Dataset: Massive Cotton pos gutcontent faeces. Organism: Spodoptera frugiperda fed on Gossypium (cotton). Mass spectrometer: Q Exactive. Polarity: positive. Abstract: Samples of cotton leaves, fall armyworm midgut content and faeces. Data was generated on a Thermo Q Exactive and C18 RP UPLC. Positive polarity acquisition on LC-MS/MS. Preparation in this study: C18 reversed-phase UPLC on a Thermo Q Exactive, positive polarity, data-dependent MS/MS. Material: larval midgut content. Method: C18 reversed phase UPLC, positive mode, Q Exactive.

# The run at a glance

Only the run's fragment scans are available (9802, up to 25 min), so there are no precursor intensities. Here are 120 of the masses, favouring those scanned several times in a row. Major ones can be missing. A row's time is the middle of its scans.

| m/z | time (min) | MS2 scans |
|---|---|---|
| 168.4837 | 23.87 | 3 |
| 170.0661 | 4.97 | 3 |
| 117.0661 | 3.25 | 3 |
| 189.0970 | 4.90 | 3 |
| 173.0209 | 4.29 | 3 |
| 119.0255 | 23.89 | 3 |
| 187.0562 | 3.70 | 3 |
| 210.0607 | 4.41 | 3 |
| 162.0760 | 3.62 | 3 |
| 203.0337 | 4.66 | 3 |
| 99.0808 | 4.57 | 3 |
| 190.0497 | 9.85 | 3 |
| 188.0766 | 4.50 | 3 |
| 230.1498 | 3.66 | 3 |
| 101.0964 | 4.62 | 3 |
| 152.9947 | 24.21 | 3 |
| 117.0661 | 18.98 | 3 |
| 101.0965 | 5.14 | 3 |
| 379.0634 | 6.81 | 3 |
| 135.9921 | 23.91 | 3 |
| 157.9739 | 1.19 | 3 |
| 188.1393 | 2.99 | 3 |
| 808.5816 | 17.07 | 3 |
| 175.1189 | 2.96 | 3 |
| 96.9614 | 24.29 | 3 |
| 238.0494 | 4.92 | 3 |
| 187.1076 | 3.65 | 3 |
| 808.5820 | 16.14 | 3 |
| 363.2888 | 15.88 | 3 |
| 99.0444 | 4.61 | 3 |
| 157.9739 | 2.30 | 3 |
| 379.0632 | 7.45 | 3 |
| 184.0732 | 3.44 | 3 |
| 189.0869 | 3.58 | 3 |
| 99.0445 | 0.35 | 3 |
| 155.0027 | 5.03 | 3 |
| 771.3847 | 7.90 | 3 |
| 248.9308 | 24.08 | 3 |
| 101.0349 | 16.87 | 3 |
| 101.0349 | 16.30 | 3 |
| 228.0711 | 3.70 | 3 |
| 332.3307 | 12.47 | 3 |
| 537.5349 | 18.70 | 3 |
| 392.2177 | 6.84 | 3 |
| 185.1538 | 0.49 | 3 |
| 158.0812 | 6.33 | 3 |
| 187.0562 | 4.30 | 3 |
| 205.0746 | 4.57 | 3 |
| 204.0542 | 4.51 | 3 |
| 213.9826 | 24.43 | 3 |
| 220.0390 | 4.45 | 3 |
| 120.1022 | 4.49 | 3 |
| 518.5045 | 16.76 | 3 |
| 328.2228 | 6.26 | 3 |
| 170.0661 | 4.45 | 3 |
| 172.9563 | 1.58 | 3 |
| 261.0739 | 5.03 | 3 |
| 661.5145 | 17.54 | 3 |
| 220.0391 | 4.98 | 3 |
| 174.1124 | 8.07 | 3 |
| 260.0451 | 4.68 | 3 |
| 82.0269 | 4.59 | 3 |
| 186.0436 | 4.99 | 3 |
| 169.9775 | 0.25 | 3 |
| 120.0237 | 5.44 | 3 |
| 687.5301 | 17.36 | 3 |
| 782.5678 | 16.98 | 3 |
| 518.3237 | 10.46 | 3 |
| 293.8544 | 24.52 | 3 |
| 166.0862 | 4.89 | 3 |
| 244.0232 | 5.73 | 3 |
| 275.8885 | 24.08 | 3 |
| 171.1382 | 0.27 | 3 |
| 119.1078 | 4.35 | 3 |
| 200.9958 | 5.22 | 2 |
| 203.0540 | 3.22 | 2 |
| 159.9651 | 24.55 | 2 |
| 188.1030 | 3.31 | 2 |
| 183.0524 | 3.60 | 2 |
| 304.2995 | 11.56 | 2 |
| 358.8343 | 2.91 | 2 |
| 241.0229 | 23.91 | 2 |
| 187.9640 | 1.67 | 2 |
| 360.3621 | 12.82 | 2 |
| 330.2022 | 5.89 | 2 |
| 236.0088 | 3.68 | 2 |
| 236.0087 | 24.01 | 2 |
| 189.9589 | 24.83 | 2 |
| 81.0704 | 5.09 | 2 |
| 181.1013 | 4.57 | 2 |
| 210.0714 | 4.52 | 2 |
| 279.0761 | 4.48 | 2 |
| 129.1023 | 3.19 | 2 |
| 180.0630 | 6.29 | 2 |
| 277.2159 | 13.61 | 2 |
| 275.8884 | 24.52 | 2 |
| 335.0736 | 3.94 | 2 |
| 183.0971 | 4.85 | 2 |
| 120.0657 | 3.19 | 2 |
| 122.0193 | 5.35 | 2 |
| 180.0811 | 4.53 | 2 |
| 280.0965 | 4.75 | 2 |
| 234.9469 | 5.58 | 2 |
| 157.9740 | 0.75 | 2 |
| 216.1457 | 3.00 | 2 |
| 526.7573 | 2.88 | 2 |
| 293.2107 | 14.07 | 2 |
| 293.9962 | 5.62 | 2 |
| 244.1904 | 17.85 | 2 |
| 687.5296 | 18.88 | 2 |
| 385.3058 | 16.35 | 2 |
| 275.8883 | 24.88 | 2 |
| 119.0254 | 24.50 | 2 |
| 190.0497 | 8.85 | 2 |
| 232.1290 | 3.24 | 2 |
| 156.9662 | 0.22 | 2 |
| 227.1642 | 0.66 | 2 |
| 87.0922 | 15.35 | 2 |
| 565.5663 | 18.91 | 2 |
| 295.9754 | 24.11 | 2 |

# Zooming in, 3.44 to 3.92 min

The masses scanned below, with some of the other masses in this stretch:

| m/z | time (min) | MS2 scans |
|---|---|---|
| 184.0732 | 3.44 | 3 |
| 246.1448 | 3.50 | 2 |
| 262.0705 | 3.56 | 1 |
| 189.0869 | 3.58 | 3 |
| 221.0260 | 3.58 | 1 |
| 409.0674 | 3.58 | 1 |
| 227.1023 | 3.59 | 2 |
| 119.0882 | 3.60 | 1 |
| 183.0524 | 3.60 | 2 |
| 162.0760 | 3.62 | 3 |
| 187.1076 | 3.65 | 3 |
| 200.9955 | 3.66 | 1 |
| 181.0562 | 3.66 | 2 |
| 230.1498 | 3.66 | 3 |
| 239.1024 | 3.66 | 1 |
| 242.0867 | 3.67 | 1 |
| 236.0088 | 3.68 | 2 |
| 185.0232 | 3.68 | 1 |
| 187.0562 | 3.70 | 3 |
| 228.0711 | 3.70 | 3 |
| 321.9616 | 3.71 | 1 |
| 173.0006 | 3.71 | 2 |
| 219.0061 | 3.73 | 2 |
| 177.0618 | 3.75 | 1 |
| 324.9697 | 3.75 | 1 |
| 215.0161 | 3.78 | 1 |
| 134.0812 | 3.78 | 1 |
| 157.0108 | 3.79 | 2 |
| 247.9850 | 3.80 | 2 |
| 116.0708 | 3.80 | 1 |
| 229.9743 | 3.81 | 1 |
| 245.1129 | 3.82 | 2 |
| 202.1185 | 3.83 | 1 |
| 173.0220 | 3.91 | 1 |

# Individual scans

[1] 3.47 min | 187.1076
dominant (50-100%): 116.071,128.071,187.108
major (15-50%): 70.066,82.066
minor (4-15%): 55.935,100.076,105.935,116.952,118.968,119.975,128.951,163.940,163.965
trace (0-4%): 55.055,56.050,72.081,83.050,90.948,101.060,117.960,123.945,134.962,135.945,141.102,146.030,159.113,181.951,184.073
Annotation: C8H15N2O3+; most likely C8H14N2O3 as [M+H]+. No structure assigned. Estimated probability 0.94.
Peak assignments:
m/z 187.108 C8H15N2O3+ (precursor)
m/z 128.071 C6H10NO2+ (C2H5NO lost)
m/z 116.071 C5H10NO2+ (C3H5NO lost)
m/z 100.076 C5H10NO+ (C3H5NO2 lost)
m/z 82.066 C5H8N+
m/z 70.066 C4H8N+
Ranked candidates for C8H14N2O3 [M+H]+:
Alanyl-proline, CC(N)C(=O)N1CCCC1C(=O)O, p=14%
1-(3-amino-3-oxopropyl)pyrrolidine-2-carboxylic acid, NC(=O)CCN1CCCC1C(=O)O, p=12%
1-(acetamidomethyl)pyrrolidine-2-carboxylic acid, CC(=O)NCN1CCCC1C(=O)O, p=3%
none of these, p=71%

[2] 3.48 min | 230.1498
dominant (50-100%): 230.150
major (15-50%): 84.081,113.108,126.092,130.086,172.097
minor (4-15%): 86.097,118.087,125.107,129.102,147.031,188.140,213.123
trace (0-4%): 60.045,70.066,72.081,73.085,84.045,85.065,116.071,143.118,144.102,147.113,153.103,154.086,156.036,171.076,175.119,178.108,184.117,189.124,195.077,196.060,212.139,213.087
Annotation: C10H20N3O3+; most likely C10H19N3O3 as [M+H]+. No structure assigned. Estimated probability 0.80.
Peak assignments:
m/z 230.150 C10H20N3O3+ (precursor)
m/z 213.123 C10H17N2O3+ (NH3 lost)
m/z 189.124 C8H17N2O3+ (C2H3N lost)
m/z 188.140 C8H18N3O2+ (C2H2O lost)
m/z 172.097 C8H14NO3+ (C2H6N2 lost)
m/z 154.086 C8H12NO2+ (C2H8N2O lost)
m/z 143.118 C7H15N2O+ (C3H5NO2 lost)
m/z 130.086 C6H12NO2+
m/z 129.102 C6H13N2O+
m/z 126.092 C7H12NO+
m/z 125.107 C7H13N2+
m/z 118.087 C5H12NO2+
m/z 113.108 C6H13N2+
m/z 86.097 C5H12N+
m/z 85.065 C5H9O+
m/z 84.081 C5H10N+
m/z 72.081 C4H10N+
m/z 70.066 C4H8N+
m/z 60.045 C2H6NO+
Ranked candidates for C10H19N3O3 [M+H]+:
CC(=N)NCCCCC(NC(C)=O)C(=O)O (in silico), p=18%
none of these, p=82%

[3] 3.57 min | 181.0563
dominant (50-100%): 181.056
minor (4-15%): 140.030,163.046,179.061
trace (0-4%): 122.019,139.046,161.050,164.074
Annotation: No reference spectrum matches. No confident formula. Losses from the precursor: H2O to 163.046, HF to 161.050, C2H2O to 139.046.

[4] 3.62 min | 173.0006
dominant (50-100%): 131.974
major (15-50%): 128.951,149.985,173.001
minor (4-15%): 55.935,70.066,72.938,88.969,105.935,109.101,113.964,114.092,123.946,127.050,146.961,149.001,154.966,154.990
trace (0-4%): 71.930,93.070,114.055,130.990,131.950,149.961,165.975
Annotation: Reads as inorganic or metal-containing ion. Estimated probability 0.80.

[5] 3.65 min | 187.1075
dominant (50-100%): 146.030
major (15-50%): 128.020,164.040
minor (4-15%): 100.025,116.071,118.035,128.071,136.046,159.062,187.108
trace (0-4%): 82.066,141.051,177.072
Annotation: The ion is C8H15N2O3+. A better scan would help confirm this. Much of the strong signal is not assigned to this ion.

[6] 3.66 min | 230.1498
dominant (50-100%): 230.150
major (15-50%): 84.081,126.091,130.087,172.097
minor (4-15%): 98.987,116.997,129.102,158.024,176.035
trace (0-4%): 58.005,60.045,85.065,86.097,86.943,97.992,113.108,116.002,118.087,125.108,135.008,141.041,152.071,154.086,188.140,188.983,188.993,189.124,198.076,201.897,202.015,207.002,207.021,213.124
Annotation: C10H20N3O3+; most likely C10H19N3O3 as [M+H]+. No structure assigned. Estimated probability 0.80. Class: Carboxylic acids and derivatives.
Peak assignments:
m/z 230.150 C10H20N3O3+ (precursor)
m/z 213.124 C10H17N2O3+ (NH3 lost)
m/z 189.124 C8H17N2O3+ (C2H3N lost)
m/z 188.140 C8H18N3O2+ (C2H2O lost)
m/z 172.097 C8H14NO3+ (C2H6N2 lost)
m/z 154.086 C8H12NO2+ (C2H8N2O lost)
m/z 152.071 C8H10NO2+
m/z 130.087 C6H12NO2+
m/z 129.102 C6H13N2O+
m/z 126.091 C7H12NO+
m/z 125.108 C7H13N2+
m/z 118.087 C5H12NO2+
m/z 113.108 C6H13N2+
m/z 85.065 C5H9O+
m/z 84.081 C5H10N+
m/z 60.045 C2H6NO+
Ranked candidates for C10H19N3O3 [M+H]+:
CC(=N)NCCCCC(NC(C)=O)C(=O)O (in silico), p=18%
none of these, p=82%

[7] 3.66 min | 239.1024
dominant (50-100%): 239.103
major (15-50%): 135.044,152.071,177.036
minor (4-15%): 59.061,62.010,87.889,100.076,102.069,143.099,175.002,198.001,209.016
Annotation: Best ion formula, uncertain: C11H15N2O4+. Estimated probability 0.76.
Peak assignments:
m/z 239.103 C11H15N2O4+ (precursor)
m/z 152.071 C8H10NO2+ (C3H5NO2 lost)
m/z 135.044 C8H7O2+
m/z 100.076 C5H10NO+
m/z 59.061 C2H7N2+

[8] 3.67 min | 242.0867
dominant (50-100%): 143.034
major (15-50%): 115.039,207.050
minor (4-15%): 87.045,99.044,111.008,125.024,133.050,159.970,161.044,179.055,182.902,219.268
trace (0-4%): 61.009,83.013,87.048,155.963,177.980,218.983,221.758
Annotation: C7H16NO8+; most likely C7H12O8 as [M+NH4]+. No structure assigned. Estimated probability 1.00.
Peak assignments:
m/z 207.050 C7H11O7+ (H2O + NH3 lost)
m/z 179.055 C6H11O6+ (CH5NO2 lost)
m/z 161.044 C6H9O5+
m/z 143.034 C6H7O4+
m/z 133.050 C5H9O4+
m/z 125.024 C6H5O3+
m/z 115.039 C5H7O3+
m/z 111.008 C5H3O3+
m/z 99.044 C5H7O2+
m/z 87.045 C4H7O2+
Ranked candidates for C7H12O8 [M+NH4]+:
2,3,5-trihydroxy-4-methoxyhexanedioic acid, COC(C(O)C(=O)O)C(O)C(O)C(=O)O, p=5%
O=COCC(O)C(O)C(O)C(O)C(=O)O (in silico), p=5%
2,3,4-trihydroxy-5-methoxyhexanedioic acid, COC(C(=O)O)C(O)C(O)C(O)C(=O)O (in silico), p=3%
none of these, p=87%

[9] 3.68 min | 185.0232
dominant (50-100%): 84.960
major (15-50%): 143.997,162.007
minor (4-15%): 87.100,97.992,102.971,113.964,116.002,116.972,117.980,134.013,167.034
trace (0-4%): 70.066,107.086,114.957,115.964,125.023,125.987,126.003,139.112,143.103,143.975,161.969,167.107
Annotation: Probably not a sample metabolite as such: calcium adduct ion, CaC5H9N2O3+. Estimated probability 0.93.

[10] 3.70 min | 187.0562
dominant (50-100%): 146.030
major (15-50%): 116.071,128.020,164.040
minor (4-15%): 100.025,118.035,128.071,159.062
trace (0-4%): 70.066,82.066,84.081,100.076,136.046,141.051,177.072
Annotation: Probably not a sample metabolite as such: magnesium adduct ion, MgC5H11N2O4+. Estimated probability 0.79.

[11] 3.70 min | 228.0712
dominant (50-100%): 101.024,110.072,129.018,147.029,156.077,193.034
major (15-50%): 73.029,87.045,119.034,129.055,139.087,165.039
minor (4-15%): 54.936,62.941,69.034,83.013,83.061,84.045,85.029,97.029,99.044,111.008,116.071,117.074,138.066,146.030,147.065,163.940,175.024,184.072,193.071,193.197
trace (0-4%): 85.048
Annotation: The ion is C6H14NO8+. Estimated probability 1.00.
Peak assignments:
m/z 193.034 C6H9O7+ (H2O + NH3 lost)
m/z 175.024 C6H7O6+ (2 H2O + NH3 lost)
m/z 165.039 C5H9O6+ (CH5NO2 lost)
m/z 147.029 C5H7O5+
m/z 129.018 C5H5O4+
m/z 119.034 C4H7O4+
m/z 111.008 C5H3O3+
m/z 101.024 C4H5O3+
m/z 99.044 C5H7O2+
m/z 97.029 C5H5O2+
m/z 87.045 C4H7O2+
m/z 85.029 C4H5O2+
m/z 83.013 C4H3O2+
m/z 73.029 C3H5O2+
m/z 69.034 C4H5O+

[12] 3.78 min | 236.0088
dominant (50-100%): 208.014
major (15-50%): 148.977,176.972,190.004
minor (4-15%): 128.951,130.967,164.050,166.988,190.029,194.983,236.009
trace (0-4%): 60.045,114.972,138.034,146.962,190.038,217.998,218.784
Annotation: Reads as inorganic or metal-containing ion. Estimated probability 0.80.

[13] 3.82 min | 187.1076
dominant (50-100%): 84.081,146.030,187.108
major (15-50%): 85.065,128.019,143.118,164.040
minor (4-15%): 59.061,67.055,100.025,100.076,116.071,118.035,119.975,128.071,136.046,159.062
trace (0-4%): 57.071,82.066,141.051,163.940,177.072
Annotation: Best ion formula, uncertain: C8H15N2O3+. The call may need more than this one scan.

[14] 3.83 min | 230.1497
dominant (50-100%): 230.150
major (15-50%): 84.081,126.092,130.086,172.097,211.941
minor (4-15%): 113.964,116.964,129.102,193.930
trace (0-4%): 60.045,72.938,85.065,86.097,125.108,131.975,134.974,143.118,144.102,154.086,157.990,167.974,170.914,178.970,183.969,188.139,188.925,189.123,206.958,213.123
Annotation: C10H20N3O3+; most likely C10H19N3O3 as [M+H]+. No structure assigned. Estimated probability 0.82.
Peak assignments:
m/z 230.150 C10H20N3O3+ (precursor)
m/z 213.123 C10H17N2O3+ (NH3 lost)
m/z 189.123 C8H17N2O3+ (C2H3N lost)
m/z 188.139 C8H18N3O2+ (C2H2O lost)
m/z 172.097 C8H14NO3+ (C2H6N2 lost)
m/z 154.086 C8H12NO2+ (C2H8N2O lost)
m/z 143.118 C7H15N2O+ (C3H5NO2 lost)
m/z 130.086 C6H12NO2+
m/z 129.102 C6H13N2O+
m/z 126.092 C7H12NO+
m/z 125.108 C7H13N2+
m/z 85.065 C5H9O+
m/z 84.081 C5H10N+
m/z 60.045 C2H6NO+
Ranked candidates for C10H19N3O3 [M+H]+:
CC(=N)NCCCCC(NC(C)=O)C(=O)O (in silico), p=15%
none of these, p=85%

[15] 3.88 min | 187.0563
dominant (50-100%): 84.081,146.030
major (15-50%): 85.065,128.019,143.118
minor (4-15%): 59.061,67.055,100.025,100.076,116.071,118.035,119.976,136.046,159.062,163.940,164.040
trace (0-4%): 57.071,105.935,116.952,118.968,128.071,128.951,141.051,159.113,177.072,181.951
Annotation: Probably not a sample metabolite as such: magnesium adduct ion, MgC5H11N2O4+. A better scan would help confirm this. Estimated probability 0.77.

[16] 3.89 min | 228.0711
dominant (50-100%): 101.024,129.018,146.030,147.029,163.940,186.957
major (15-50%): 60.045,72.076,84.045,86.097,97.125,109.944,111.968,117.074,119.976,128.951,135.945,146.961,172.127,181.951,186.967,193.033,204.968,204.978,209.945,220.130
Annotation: The ion is C6H14NO8+.

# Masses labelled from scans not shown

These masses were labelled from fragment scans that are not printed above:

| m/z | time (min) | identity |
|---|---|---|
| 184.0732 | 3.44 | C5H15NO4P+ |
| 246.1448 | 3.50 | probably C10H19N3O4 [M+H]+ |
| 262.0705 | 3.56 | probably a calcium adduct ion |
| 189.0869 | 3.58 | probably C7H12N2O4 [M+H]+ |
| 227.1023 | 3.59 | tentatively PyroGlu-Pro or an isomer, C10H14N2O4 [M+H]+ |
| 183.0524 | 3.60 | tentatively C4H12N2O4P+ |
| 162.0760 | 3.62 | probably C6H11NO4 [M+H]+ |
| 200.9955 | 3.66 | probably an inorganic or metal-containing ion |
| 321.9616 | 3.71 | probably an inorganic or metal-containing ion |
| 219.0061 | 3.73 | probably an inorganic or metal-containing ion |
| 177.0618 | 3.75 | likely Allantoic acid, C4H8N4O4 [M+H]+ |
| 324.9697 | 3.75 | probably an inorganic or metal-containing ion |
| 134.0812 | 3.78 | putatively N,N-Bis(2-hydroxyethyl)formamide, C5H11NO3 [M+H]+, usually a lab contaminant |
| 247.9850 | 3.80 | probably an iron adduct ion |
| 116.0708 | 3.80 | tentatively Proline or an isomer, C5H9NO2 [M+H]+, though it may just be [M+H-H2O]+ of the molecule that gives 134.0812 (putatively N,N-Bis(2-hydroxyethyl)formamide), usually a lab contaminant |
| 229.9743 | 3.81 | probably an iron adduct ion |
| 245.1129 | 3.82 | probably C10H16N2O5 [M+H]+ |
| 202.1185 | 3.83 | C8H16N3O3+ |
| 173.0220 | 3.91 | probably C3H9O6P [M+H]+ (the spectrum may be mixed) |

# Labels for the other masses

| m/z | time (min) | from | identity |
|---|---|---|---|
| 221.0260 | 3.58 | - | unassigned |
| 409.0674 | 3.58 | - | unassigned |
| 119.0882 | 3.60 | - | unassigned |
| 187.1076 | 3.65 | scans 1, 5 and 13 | probably C8H14N2O3 [M+H]+ |
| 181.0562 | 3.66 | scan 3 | unassigned |
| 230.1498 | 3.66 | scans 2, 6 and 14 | probably C10H19N3O3 [M+H]+ |
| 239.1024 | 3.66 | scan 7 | tentatively C11H15N2O4+ |
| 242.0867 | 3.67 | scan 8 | probably C7H12O8 [M+NH4]+ |
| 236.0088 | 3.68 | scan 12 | probably an inorganic or metal-containing ion |
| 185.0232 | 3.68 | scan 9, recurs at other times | probably a calcium adduct ion (perhaps background, or a peak's tail) |
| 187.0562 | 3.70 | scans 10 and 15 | probably a magnesium adduct ion |
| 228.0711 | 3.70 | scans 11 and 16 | C6H14NO8+ |
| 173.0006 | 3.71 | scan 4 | probably an inorganic or metal-containing ion |
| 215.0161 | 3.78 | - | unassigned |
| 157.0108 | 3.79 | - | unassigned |